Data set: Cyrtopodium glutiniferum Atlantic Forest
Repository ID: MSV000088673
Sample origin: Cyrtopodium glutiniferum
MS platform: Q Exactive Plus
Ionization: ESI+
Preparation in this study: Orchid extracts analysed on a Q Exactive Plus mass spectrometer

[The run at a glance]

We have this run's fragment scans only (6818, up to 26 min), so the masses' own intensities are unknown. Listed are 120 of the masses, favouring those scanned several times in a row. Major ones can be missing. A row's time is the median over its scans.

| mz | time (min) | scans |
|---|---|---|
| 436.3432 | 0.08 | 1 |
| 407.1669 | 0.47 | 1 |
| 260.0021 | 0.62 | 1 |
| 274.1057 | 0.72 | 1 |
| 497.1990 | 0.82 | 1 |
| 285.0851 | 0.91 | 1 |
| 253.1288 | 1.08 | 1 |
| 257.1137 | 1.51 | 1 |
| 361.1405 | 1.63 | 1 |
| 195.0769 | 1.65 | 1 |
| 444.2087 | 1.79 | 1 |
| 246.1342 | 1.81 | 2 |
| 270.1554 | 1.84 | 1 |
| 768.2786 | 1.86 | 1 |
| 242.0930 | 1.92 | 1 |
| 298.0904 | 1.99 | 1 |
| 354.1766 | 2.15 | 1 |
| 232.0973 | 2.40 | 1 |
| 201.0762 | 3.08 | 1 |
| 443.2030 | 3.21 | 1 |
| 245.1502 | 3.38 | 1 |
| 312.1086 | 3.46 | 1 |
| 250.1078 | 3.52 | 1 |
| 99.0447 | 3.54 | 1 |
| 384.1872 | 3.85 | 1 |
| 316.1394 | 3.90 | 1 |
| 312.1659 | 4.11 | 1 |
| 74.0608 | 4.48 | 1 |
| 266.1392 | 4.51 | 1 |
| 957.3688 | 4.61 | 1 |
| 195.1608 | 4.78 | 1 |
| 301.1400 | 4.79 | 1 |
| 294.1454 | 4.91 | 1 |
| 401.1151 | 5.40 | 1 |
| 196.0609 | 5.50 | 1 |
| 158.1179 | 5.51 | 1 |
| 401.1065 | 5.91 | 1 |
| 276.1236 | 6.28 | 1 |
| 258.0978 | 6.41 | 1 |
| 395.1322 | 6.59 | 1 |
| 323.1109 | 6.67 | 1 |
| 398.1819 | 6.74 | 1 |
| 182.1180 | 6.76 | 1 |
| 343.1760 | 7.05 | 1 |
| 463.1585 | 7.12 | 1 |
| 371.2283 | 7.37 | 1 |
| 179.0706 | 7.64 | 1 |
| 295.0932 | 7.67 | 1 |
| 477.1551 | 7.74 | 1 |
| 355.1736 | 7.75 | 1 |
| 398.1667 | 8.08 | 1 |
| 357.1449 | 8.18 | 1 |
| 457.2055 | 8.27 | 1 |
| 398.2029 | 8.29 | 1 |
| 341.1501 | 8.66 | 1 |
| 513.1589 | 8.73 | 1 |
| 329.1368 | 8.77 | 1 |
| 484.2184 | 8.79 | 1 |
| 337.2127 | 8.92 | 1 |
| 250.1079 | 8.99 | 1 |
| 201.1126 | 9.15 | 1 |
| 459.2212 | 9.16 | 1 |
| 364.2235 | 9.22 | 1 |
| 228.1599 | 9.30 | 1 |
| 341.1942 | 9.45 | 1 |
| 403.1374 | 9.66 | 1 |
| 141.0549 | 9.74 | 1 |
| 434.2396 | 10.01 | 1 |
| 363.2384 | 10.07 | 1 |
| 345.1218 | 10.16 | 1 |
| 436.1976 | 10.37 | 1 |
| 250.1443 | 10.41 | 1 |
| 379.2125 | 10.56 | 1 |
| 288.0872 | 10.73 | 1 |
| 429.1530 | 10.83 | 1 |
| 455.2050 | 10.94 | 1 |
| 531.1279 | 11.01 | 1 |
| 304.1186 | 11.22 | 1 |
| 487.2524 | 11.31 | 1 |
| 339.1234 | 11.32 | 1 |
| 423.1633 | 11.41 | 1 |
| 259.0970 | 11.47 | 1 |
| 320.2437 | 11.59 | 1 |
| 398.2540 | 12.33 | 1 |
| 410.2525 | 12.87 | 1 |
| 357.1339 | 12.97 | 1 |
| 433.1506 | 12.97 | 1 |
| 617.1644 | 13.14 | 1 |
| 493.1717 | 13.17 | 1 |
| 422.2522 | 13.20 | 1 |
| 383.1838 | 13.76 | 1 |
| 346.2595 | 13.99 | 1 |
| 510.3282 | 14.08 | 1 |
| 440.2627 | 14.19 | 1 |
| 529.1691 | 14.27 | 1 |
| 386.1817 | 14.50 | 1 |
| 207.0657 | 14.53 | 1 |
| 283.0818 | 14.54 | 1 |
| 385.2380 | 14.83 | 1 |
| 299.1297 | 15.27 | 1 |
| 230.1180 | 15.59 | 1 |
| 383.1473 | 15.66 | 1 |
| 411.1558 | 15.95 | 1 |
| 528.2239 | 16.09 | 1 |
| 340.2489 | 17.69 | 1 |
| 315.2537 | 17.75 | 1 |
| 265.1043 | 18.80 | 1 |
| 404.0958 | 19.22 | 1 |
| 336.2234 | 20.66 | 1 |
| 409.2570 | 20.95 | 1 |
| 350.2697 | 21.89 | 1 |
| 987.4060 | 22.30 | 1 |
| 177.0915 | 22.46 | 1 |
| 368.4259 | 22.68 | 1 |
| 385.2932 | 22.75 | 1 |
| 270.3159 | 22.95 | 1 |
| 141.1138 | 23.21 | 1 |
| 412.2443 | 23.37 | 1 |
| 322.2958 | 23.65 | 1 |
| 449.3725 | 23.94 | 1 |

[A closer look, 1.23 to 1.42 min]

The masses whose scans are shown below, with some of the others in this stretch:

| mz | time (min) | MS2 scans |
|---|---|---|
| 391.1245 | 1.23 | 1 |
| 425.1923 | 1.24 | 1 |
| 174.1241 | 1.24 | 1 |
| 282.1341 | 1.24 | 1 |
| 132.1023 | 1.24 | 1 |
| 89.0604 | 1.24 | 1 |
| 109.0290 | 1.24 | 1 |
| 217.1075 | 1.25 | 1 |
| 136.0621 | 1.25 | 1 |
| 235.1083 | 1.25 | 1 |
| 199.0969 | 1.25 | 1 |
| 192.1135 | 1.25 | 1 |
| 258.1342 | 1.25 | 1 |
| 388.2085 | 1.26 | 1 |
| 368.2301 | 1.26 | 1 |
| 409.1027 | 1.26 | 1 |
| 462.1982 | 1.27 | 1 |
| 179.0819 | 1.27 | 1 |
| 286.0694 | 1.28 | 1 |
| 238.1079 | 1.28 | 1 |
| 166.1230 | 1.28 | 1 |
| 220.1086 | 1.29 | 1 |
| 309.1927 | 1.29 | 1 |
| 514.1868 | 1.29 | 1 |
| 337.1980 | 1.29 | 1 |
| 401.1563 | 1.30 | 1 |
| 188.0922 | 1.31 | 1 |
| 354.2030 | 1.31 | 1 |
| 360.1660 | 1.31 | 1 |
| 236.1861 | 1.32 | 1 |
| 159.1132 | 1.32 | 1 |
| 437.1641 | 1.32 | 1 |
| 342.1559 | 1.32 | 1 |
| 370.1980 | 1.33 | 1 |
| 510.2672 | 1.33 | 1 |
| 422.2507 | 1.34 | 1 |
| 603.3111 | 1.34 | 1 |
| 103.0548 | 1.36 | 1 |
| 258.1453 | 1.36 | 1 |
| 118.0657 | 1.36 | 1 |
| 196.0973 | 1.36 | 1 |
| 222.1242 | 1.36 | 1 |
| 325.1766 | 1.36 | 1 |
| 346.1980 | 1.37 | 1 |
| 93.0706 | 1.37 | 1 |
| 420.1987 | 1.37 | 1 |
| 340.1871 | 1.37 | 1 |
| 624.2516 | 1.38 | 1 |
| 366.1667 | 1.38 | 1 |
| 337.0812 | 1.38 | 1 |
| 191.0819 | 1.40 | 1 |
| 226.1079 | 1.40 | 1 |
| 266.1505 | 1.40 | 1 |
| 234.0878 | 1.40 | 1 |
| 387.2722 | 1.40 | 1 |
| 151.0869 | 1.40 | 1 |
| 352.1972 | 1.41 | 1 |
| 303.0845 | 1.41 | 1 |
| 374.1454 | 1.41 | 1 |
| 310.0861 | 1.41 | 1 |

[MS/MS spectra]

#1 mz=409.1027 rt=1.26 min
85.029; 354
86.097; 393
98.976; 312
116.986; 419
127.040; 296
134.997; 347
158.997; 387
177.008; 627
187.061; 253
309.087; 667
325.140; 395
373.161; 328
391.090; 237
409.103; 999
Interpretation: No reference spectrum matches. No formula scored well. Small ions: 127.040 C6H7O3+, 86.097 C5H12N+, 85.029 C4H5O2+. Possible markers: 86.097 (leucine or isoleucine immonium).

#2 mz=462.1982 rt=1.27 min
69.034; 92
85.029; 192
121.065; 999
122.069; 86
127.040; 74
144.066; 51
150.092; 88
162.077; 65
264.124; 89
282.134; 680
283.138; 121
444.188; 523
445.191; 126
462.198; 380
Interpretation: The ion is C20H32NO11+.
Peak formulas, by exact mass: 69.034 C4H5O+ | 85.029 C4H5O2+ | 121.065 C8H9O+ | 127.040 C6H7O3+ | 144.066 C6H10NO3+ | 150.092 C9H12NO+ | 162.077 C6H12NO4+ | 264.124 C14H18NO4+ | 282.134 C14H20NO5+ | 444.188 C20H30NO10+ (H2O lost) | 462.198 C20H32NO11+ precursor

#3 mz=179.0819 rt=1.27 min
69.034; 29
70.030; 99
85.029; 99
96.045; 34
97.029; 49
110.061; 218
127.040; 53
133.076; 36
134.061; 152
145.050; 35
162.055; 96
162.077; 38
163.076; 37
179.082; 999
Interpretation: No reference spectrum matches. Tentative formulas, best first: C9H11N2O2+ 0.94. The first would be C9H10N2O2 as [M+H]+. Assuming C9H11N2O2+: assigned product ions: 162.055 C9H8NO2+, 134.061 C8H8NO+, 133.076 C8H9N2+, 110.061 C6H8NO+, 97.029 C5H5O2+, 96.045 C5H6NO+, 85.029 C4H5O2+, 70.030 C3H4NO+, 69.034 C4H5O+. Precursor loses NH3 to 162.055, CH3NO to 134.061, CH2O2 to 133.076.

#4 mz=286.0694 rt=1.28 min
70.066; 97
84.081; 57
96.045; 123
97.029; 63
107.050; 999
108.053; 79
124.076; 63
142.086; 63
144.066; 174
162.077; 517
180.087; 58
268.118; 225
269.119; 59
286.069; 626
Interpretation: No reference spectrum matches. Tentative formulas, best first: C8H17NO8P+ 0.45. Small ions: 144.066 C6H10NO3+, 124.076 C7H10NO+, 107.050 C7H7O+, 97.029 C5H5O2+, 96.045 C5H6NO+, 84.081 C5H10N+, 70.066 C4H8N+.

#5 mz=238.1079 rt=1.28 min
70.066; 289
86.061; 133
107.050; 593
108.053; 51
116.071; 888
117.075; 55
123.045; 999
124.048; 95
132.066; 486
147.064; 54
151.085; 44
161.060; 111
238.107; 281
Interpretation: The ion is C12H16NO4+.
Peak formulas, by exact mass: 70.066 C4H8N+ | 86.061 C4H8NO+ | 107.050 C7H7O+ | 116.071 C5H10NO2+ | 123.045 C7H7O2+ | 132.066 C5H10NO3+ | 161.060 C10H9O2+ (C2H7NO2 lost) | 238.107 C12H16NO4+ precursor

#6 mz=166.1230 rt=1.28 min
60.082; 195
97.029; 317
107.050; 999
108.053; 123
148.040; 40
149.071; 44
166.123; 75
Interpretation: The ion is C10H16NO+.
Peak formulas, by exact mass: 60.082 C3H10N+ | 107.050 C7H7O+ (C3H9N lost) | 166.123 C10H16NO+ precursor

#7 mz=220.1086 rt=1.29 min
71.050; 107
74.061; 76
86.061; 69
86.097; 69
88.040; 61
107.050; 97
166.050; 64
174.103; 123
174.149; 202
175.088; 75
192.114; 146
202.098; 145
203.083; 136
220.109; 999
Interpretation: Ion C11H14N3O2+, likely [M+H]+ of C11H13N3O2; structure open.
Peak formulas, by exact mass: 71.050 C4H7O+ | 74.061 C3H8NO+ | 86.061 C4H8NO+ | 88.040 C3H6NO2+ | 107.050 C7H7O+ | 174.103 C10H12N3+ (CH2O2 lost) | 175.088 C10H11N2O+ (CH3NO lost) | 192.114 C10H14N3O+ (CO lost) | 202.098 C11H12N3O+ (H2O lost) | 203.083 C11H11N2O2+ (NH3 lost) | 220.109 C11H14N3O2+ precursor

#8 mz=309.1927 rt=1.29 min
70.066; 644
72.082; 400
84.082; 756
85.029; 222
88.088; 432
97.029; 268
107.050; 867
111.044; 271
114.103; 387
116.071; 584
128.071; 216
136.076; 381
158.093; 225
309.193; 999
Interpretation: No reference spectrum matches. No formula scored well. Small ions: 136.076 C8H10NO+, 128.071 C6H10NO2+, 116.071 C5H10NO2+, 114.103 C5H12N3+, 107.050 C7H7O+, 97.029 C5H5O2+, 88.088 C3H10N3+, 85.029 C4H5O2+, 84.082 C5H10N+, 72.082 C4H10N+. Possible markers: 136.076 (tyrosine immonium), 84.082 (lysine or pipecolate immonium).

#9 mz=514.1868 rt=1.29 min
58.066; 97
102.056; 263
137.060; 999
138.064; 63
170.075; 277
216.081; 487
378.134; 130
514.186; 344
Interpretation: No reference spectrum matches. Tentative formulas, best first: C22H32N3O9S+ 0.12. Small ions: 102.056 C4H8NO2+.

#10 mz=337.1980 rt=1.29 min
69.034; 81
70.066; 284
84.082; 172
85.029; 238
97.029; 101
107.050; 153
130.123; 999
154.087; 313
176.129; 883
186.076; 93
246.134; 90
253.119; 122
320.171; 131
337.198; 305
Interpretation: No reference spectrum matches. Tentative formulas, best first: C14H29N2O7+ 0.50. Assuming C14H29N2O7+: fragment formulas: 253.119 C12H17N2O4+, 246.134 C11H20NO5+, 176.129 C8H18NO3+, 154.087 C8H12NO2+, 130.123 C7H16NO+, 107.050 C7H7O+, 97.029 C5H5O2+, 85.029 C4H5O2+, 84.082 C5H10N+, 70.066 C4H8N+, 69.034 C4H5O+.

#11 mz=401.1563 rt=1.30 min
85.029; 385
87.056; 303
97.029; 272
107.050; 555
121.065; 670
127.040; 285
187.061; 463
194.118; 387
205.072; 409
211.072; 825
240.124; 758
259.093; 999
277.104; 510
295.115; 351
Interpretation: Ion formula probably C17H25N2O9+.
Peak formulas, by exact mass: 85.029 C4H5O2+ | 87.056 C3H7N2O+ | 97.029 C5H5O2+ | 107.050 C7H7O+ | 121.065 C8H9O+ | 127.040 C6H7O3+ | 187.061 C8H11O5+ | 194.118 C11H16NO2+ | 205.072 C8H13O6+ | 211.072 C9H11N2O4+ | 240.124 C12H18NO4+ | 259.093 C10H15N2O6+ | 277.104 C10H17N2O7+ | 295.115 C10H19N2O8+

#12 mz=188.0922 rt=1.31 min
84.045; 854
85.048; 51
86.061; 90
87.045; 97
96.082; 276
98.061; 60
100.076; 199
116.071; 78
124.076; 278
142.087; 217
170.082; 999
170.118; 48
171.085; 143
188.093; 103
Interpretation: Ion C8H14NO4+, likely [M+H]+ of C8H13NO4; structure open.
Peak formulas, by exact mass: 84.045 C4H6NO+ | 86.061 C4H8NO+ | 87.045 C4H7O2+ | 96.082 C6H10N+ (C2H4O4 lost) | 98.061 C5H8NO+ (C3H6O3 lost) | 100.076 C5H10NO+ (C3H4O3 lost) | 116.071 C5H10NO2+ (C3H4O2 lost) | 124.076 C7H10NO+ (CH2O2 + H2O lost) | 142.087 C7H12NO2+ (CH2O2 lost) | 170.082 C8H12NO3+ (H2O lost) | 188.093 C8H14NO4+ precursor

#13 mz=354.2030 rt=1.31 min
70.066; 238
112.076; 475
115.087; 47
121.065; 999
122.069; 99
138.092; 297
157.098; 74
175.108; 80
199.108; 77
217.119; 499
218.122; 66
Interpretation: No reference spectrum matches. Tentative formulas, best first: C17H28N3O5+ 0.69. The first would be C17H27N3O5 as [M+H]+. Assuming C17H28N3O5+: assigned product ions: 217.119 C9H17N2O4+, 199.108 C9H15N2O3+, 175.108 C7H15N2O3+, 157.098 C7H13N2O2+, 138.092 C8H12NO+, 121.065 C8H9O+, 115.087 C5H11N2O+, 112.076 C6H10NO+, 70.066 C4H8N+.

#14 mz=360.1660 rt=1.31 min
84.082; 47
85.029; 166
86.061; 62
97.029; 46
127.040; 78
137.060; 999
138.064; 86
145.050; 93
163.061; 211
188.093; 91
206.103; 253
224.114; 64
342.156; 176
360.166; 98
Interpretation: The ion is C16H26NO8+.
Peak formulas, by exact mass: 84.082 C5H10N+ | 85.029 C4H5O2+ | 86.061 C4H8NO+ | 97.029 C5H5O2+ | 127.040 C6H7O3+ | 137.060 C8H9O2+ | 145.050 C6H9O4+ | 163.061 C6H11O5+ | 188.093 C8H14NO4+ | 206.103 C8H16NO5+ | 224.114 C8H18NO6+ | 342.156 C16H24NO7+ (H2O lost) | 360.166 C16H26NO8+ precursor

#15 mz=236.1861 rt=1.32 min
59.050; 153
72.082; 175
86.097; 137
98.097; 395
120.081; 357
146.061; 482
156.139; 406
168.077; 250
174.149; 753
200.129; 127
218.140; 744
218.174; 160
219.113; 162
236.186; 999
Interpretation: Ion C11H26NO4+, likely [M+H]+ of C11H25NO4; structure open.
Peak formulas, by exact mass: 59.050 C3H7O+ | 72.082 C4H10N+ | 86.097 C5H12N+ | 98.097 C6H12N+ | 120.081 C8H10N+ | 156.139 C9H18NO+ | 174.149 C9H20NO2+ (C2H6O2 lost) | 236.186 C11H26NO4+ precursor
Structure candidates for C11H25NO4 [M+H]+, most likely first: CC(O)CN(CC(C)O)CC(C)OCCO 18% | something else 82%

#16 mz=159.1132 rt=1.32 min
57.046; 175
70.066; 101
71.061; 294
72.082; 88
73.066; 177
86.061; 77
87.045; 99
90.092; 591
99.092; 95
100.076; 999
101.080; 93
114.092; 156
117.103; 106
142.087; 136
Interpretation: The ion is C7H15N2O2+.
Peak formulas, by exact mass: 57.046 C2H5N2+ | 70.066 C4H8N+ (C3H7NO2 lost) | 71.061 C3H7N2+ (C4H8O2 lost) | 72.082 C4H10N+ (C3H5NO2 lost) | 73.066 C4H9O+ (C3H6N2O lost) | 86.061 C4H8NO+ (C3H7NO lost) | 87.045 C4H7O2+ (C3H8N2 lost) | 90.092 C4H12NO+ (C3H3NO lost) | 99.092 C5H11N2+ (C2H4O2 lost) | 100.076 C5H10NO+ (C2H5NO lost) | 114.092 C6H12NO+ (CH3NO lost) | 117.103 C5H13N2O+ (C2H2O lost) | 142.087 C7H12NO2+ (NH3 lost)

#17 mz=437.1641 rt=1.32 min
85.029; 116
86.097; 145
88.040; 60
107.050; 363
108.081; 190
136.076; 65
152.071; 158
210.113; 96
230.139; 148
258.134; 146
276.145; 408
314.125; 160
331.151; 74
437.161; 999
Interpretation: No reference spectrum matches. No formula scored well. Small ions: 152.071 C8H10NO2+, 136.076 C8H10NO+, 108.081 C7H10N+, 107.050 C7H7O+, 88.040 C3H6NO2+, 86.097 C5H12N+, 85.029 C4H5O2+. Possible markers: 136.076 (tyrosine immonium), 86.097 (leucine or isoleucine immonium).

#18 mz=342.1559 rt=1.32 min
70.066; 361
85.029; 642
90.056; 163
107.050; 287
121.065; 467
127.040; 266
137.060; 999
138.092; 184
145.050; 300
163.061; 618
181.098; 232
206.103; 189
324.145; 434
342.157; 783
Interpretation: The ion is C16H24NO7+.
Peak formulas, by exact mass: 70.066 C4H8N+ | 85.029 C4H5O2+ | 90.056 C3H8NO2+ | 107.050 C7H7O+ | 121.065 C8H9O+ | 127.040 C6H7O3+ | 137.060 C8H9O2+ | 138.092 C8H12NO+ | 145.050 C6H9O4+ | 163.061 C6H11O5+ | 206.103 C8H16NO5+ | 324.145 C16H22NO6+ (H2O lost) | 342.157 C16H24NO7+ precursor

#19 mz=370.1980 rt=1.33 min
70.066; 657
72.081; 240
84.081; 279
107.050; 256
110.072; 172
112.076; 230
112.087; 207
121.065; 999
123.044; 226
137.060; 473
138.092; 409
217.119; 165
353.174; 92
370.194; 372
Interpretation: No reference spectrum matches. No formula scored well. Small ions: 138.092 C8H12NO+, 123.044 C7H7O2+, 121.065 C8H9O+, 112.087 C5H10N3+, 112.076 C6H10NO+, 110.072 C5H8N3+, 107.050 C7H7O+, 84.081 C5H10N+, 72.081 C4H10N+. Possible markers: 110.072 (histidine immonium), 84.081 (lysine or pipecolate immonium).

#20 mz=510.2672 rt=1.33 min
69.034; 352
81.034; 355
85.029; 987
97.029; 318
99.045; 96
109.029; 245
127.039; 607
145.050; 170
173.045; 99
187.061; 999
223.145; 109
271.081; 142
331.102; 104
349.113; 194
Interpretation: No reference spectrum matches. No formula scored well. Small ions: 145.050 C6H9O4+, 127.039 C6H7O3+, 109.029 C6H5O2+, 99.045 C5H7O2+, 97.029 C5H5O2+, 85.029 C4H5O2+, 81.034 C5H5O+.

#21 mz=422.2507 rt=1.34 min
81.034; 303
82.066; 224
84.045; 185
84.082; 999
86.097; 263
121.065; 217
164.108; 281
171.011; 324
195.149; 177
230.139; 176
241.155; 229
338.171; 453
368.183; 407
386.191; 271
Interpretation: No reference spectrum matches. No formula scored well. Small ions: 164.108 C10H14NO+, 121.065 C8H9O+, 86.097 C5H12N+, 84.082 C5H10N+, 84.045 C4H6NO+, 82.066 C5H8N+, 81.034 C5H5O+. Possible markers: 86.097 (leucine or isoleucine immonium), 84.082 (lysine or pipecolate immonium), 84.045 (glutamate or glutamine fragment).

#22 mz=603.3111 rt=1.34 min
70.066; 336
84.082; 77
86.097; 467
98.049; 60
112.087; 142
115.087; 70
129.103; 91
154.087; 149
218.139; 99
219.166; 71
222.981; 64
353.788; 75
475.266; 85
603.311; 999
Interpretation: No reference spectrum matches. Tentative formulas, best first: C24H43N8O10+ 0.10. Small ions: 154.087 C8H12NO2+, 129.103 C6H13N2O+, 112.087 C5H10N3+, 86.097 C5H12N+, 84.082 C5H10N+, 70.066 C4H8N+. Possible markers: 86.097 (leucine or isoleucine immonium), 84.082 (lysine or pipecolate immonium), 70.066 (proline immonium).

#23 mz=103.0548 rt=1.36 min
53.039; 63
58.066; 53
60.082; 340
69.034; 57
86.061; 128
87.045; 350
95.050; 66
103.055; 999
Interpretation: Ion formula probably C8H7+. May be an in-source fragment.

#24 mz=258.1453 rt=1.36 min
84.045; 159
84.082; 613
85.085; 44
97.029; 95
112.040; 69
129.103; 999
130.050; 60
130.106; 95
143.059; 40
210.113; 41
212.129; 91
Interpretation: The ion is C11H20N3O4+.
Peak formulas, by exact mass: 84.045 C4H6NO+ | 84.082 C5H10N+ | 97.029 C5H5O2+ | 112.040 C5H6NO2+ | 129.103 C6H13N2O+ | 130.050 C5H8NO3+

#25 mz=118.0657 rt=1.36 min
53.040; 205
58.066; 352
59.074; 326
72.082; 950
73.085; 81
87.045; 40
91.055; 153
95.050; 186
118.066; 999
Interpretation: The ion is C8H8N+.

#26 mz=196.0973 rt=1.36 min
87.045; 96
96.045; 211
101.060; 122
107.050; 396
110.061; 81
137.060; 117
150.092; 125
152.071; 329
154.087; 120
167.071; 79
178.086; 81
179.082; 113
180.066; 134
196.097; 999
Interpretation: The ion is C10H14NO3+.
Peak formulas, by exact mass: 87.045 C4H7O2+ | 96.045 C5H6NO+ | 101.060 C5H9O2+ (C5H5NO lost) | 107.050 C7H7O+ (C3H7NO2 lost) | 110.061 C6H8NO+ (C4H6O2 lost) | 137.060 C8H9O2+ (C2H5NO lost) | 150.092 C9H12NO+ (CH2O2 lost) | 152.071 C8H10NO2+ (C2H4O lost) | 154.087 C8H12NO2+ (C2H2O lost) | 167.071 C9H11O3+ (CH3N lost) | 180.066 C9H10NO3+ (CH4 lost) | 196.097 C10H14NO3+ precursor

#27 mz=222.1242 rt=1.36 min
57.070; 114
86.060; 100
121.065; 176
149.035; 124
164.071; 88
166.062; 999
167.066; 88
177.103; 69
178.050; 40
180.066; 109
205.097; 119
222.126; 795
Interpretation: Ion formula probably C11H16N3O2+.
Peak formulas, by exact mass: 57.070 C4H9+ | 86.060 C4H8NO+ | 121.065 C8H9O+ | 149.035 C7H5N2O2+ (C4H11N lost) | 164.071 C9H10NO2+ (C2H6N2 lost) | 166.062 C7H8N3O2+ (C4H8 lost) | 177.103 C10H13N2O+ (CH3NO lost) | 205.097 C11H13N2O2+ (NH3 lost) | 222.126 C11H16N3O2+ precursor

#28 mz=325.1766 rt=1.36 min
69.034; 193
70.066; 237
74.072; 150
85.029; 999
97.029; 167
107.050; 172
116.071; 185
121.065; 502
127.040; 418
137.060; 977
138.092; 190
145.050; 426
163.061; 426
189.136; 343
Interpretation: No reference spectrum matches. Tentative formulas, best first: C16H25N2O5+ 0.87. The first would be C16H24N2O5 as [M+H]+. Assuming C16H25N2O5+: fragments: 163.061 C6H11O5+, 145.050 C6H9O4+, 138.092 C8H12NO+, 137.060 C8H9O2+, 127.040 C6H7O3+, 121.065 C8H9O+, 116.071 C5H10NO2+, 107.050 C7H7O+, 97.029 C5H5O2+, 85.029 C4H5O2+, 70.066 C4H8N+, 69.034 C4H5O+.

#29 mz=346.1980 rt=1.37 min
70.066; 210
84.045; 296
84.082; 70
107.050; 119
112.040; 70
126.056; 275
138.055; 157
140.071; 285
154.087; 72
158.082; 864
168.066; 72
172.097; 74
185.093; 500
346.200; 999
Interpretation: Ion C15H28N3O6+, likely [M+H]+ of C15H27N3O6; structure open. Likely class: Carboxylic acids and derivatives.
Peak formulas, by exact mass: 70.066 C4H8N+ | 84.045 C4H6NO+ | 84.082 C5H10N+ | 107.050 C7H7O+ | 112.040 C5H6NO2+ | 126.056 C6H8NO2+ | 138.055 C7H8NO2+ | 140.071 C7H10NO2+ | 154.087 C8H12NO2+ | 158.082 C7H12NO3+ | 168.066 C8H10NO3+ | 172.097 C8H14NO3+ | 185.093 C8H13N2O3+ | 346.200 C15H28N3O6+ precursor

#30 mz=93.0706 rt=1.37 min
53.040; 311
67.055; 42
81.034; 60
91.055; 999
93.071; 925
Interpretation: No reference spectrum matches. No formula scored well. Small ions: 91.055 C7H7+. Possible markers: 91.055 (benzyl or tropylium).

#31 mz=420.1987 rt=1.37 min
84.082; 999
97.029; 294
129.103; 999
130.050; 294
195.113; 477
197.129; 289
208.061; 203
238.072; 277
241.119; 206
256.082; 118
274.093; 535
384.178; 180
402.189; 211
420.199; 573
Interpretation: Ion formula probably C17H30N3O9+. Likely class: Carboxylic acids and derivatives.
Peak formulas, by exact mass: 84.082 C5H10N+ | 97.029 C5H5O2+ | 129.103 C6H13N2O+ | 130.050 C5H8NO3+ | 195.113 C10H15N2O2+ | 197.129 C10H17N2O2+ | 208.061 C10H10NO4+ | 241.119 C11H17N2O4+ | 256.082 C11H14NO6+ | 274.093 C11H16NO7+ | 384.178 C17H26N3O7+ (2 H2O lost) | 402.189 C17H28N3O8+ (H2O lost) | 420.199 C17H30N3O9+ precursor

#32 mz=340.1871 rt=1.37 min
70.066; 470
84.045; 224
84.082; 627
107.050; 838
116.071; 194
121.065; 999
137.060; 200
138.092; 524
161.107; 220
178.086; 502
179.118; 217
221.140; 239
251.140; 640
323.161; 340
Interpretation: The ion is C16H26N3O5+.
Peak formulas, by exact mass: 70.066 C4H8N+ | 84.045 C4H6NO+ | 84.082 C5H10N+ | 107.050 C7H7O+ | 116.071 C5H10NO2+ | 121.065 C8H9O+ | 137.060 C8H9O2+ | 138.092 C8H12NO+ | 161.107 C10H13N2+ | 179.118 C10H15N2O+ | 221.140 C10H21O5+ | 251.140 C13H19N2O3+ (C3H7NO2 lost) | 323.161 C16H23N2O5+ (NH3 lost)

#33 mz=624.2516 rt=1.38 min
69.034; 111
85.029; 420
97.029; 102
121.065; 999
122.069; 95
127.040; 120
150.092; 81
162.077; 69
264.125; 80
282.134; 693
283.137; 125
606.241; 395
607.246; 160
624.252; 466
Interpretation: The ion is C26H42NO16+.
Peak formulas, by exact mass: 69.034 C4H5O+ | 85.029 C4H5O2+ | 97.029 C5H5O2+ | 121.065 C8H9O+ | 127.040 C6H7O3+ | 150.092 C9H12NO+ | 162.077 C6H12NO4+ | 264.125 C14H18NO4+ | 282.134 C14H20NO5+ | 606.241 C26H40NO15+ (H2O lost) | 624.252 C26H42NO16+ precursor

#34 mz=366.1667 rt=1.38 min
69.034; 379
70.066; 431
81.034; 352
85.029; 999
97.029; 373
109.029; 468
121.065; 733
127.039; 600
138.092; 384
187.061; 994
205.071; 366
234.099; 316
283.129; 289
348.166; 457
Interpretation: Ion formula probably C17H24N3O6+. A better scan would help confirm this.
Peak formulas, by exact mass: 69.034 C4H5O+ | 70.066 C4H8N+ | 81.034 C5H5O+ | 85.029 C4H5O2+ | 97.029 C5H5O2+ | 109.029 C6H5O2+ | 121.065 C8H9O+ | 127.039 C6H7O3+ | 138.092 C8H12NO+ | 187.061 C8H11O5+ | 205.071 C8H13O6+ | 234.099 C9H16NO6+

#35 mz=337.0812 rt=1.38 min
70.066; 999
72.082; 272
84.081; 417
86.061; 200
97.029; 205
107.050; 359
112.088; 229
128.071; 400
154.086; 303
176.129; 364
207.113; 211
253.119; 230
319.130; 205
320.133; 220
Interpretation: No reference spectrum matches. No formula scored well. Small ions: 128.071 C6H10NO2+, 112.088 C5H10N3+, 107.050 C7H7O+, 97.029 C5H5O2+, 86.061 C4H8NO+, 84.081 C5H10N+, 72.082 C4H10N+, 70.066 C4H8N+. Possible markers: 84.081 (lysine or pipecolate immonium), 70.066 (proline immonium).

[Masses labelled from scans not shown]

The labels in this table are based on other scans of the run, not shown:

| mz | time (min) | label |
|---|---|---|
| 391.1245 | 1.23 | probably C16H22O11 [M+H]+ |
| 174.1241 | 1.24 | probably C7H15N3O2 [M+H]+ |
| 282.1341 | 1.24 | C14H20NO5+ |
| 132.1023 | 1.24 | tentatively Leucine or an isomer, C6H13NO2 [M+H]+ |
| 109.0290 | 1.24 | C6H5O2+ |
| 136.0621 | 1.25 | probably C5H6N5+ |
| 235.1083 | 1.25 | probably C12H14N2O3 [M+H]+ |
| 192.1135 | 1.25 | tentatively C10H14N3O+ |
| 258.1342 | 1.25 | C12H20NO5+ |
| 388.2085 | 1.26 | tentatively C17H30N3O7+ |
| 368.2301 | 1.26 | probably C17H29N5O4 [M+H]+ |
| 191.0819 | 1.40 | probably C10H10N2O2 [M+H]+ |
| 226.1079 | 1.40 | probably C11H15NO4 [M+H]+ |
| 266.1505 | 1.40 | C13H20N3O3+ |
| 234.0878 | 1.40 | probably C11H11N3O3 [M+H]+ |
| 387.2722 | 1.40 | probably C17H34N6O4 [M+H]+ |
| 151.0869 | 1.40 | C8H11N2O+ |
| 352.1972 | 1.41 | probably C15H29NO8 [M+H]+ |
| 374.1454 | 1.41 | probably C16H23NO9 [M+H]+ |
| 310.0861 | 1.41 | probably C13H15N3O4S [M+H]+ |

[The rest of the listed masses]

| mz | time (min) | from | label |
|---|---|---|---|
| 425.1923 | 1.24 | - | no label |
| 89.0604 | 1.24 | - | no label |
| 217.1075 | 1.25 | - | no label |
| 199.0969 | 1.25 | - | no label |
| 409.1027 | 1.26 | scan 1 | no label |
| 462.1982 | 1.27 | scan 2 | C20H32NO11+ |
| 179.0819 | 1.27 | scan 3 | no label |
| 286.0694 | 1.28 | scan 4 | no label |
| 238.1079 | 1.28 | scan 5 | C12H16NO4+ |
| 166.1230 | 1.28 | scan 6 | C10H16NO+ |
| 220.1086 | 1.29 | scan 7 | probably C11H13N3O2 [M+H]+ |
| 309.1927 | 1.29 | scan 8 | no label |
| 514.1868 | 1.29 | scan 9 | no label |
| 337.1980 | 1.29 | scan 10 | no label |
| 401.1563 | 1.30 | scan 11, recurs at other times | tentatively C17H25N2O9+ (perhaps background, or a peak's tail) |
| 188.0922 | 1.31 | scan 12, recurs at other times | probably C8H13NO4 [M+H]+ (perhaps background, or a peak's tail) |
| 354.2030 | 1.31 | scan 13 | no label |
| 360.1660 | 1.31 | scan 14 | C16H26NO8+ |
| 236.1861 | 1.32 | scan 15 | probably C11H25NO4 [M+H]+ |
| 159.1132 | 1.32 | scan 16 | C7H15N2O2+ |
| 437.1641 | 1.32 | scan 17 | no label |
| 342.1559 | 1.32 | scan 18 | C16H24NO7+ |
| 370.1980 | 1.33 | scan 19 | no label |
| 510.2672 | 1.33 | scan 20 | no label |
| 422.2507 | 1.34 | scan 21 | no label |
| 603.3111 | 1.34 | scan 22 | no label |
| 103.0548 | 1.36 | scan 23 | tentatively C8H7+ |
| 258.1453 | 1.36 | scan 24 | C11H20N3O4+ |
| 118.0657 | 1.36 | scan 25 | probably C8H8N+ |
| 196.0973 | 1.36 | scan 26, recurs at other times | C10H14NO3+ (perhaps background, or a peak's tail) |
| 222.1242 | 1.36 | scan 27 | tentatively C11H16N3O2+ |
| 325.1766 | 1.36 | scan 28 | no label |
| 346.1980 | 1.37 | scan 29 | probably C15H27N3O6 [M+H]+ |
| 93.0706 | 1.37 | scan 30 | no label |
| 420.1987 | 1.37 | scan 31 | tentatively C17H30N3O9+ |
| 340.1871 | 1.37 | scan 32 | C16H26N3O5+ |
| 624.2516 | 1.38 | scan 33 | C26H42NO16+ |
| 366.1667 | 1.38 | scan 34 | tentatively C17H24N3O6+ |
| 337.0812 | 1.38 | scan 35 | no label |
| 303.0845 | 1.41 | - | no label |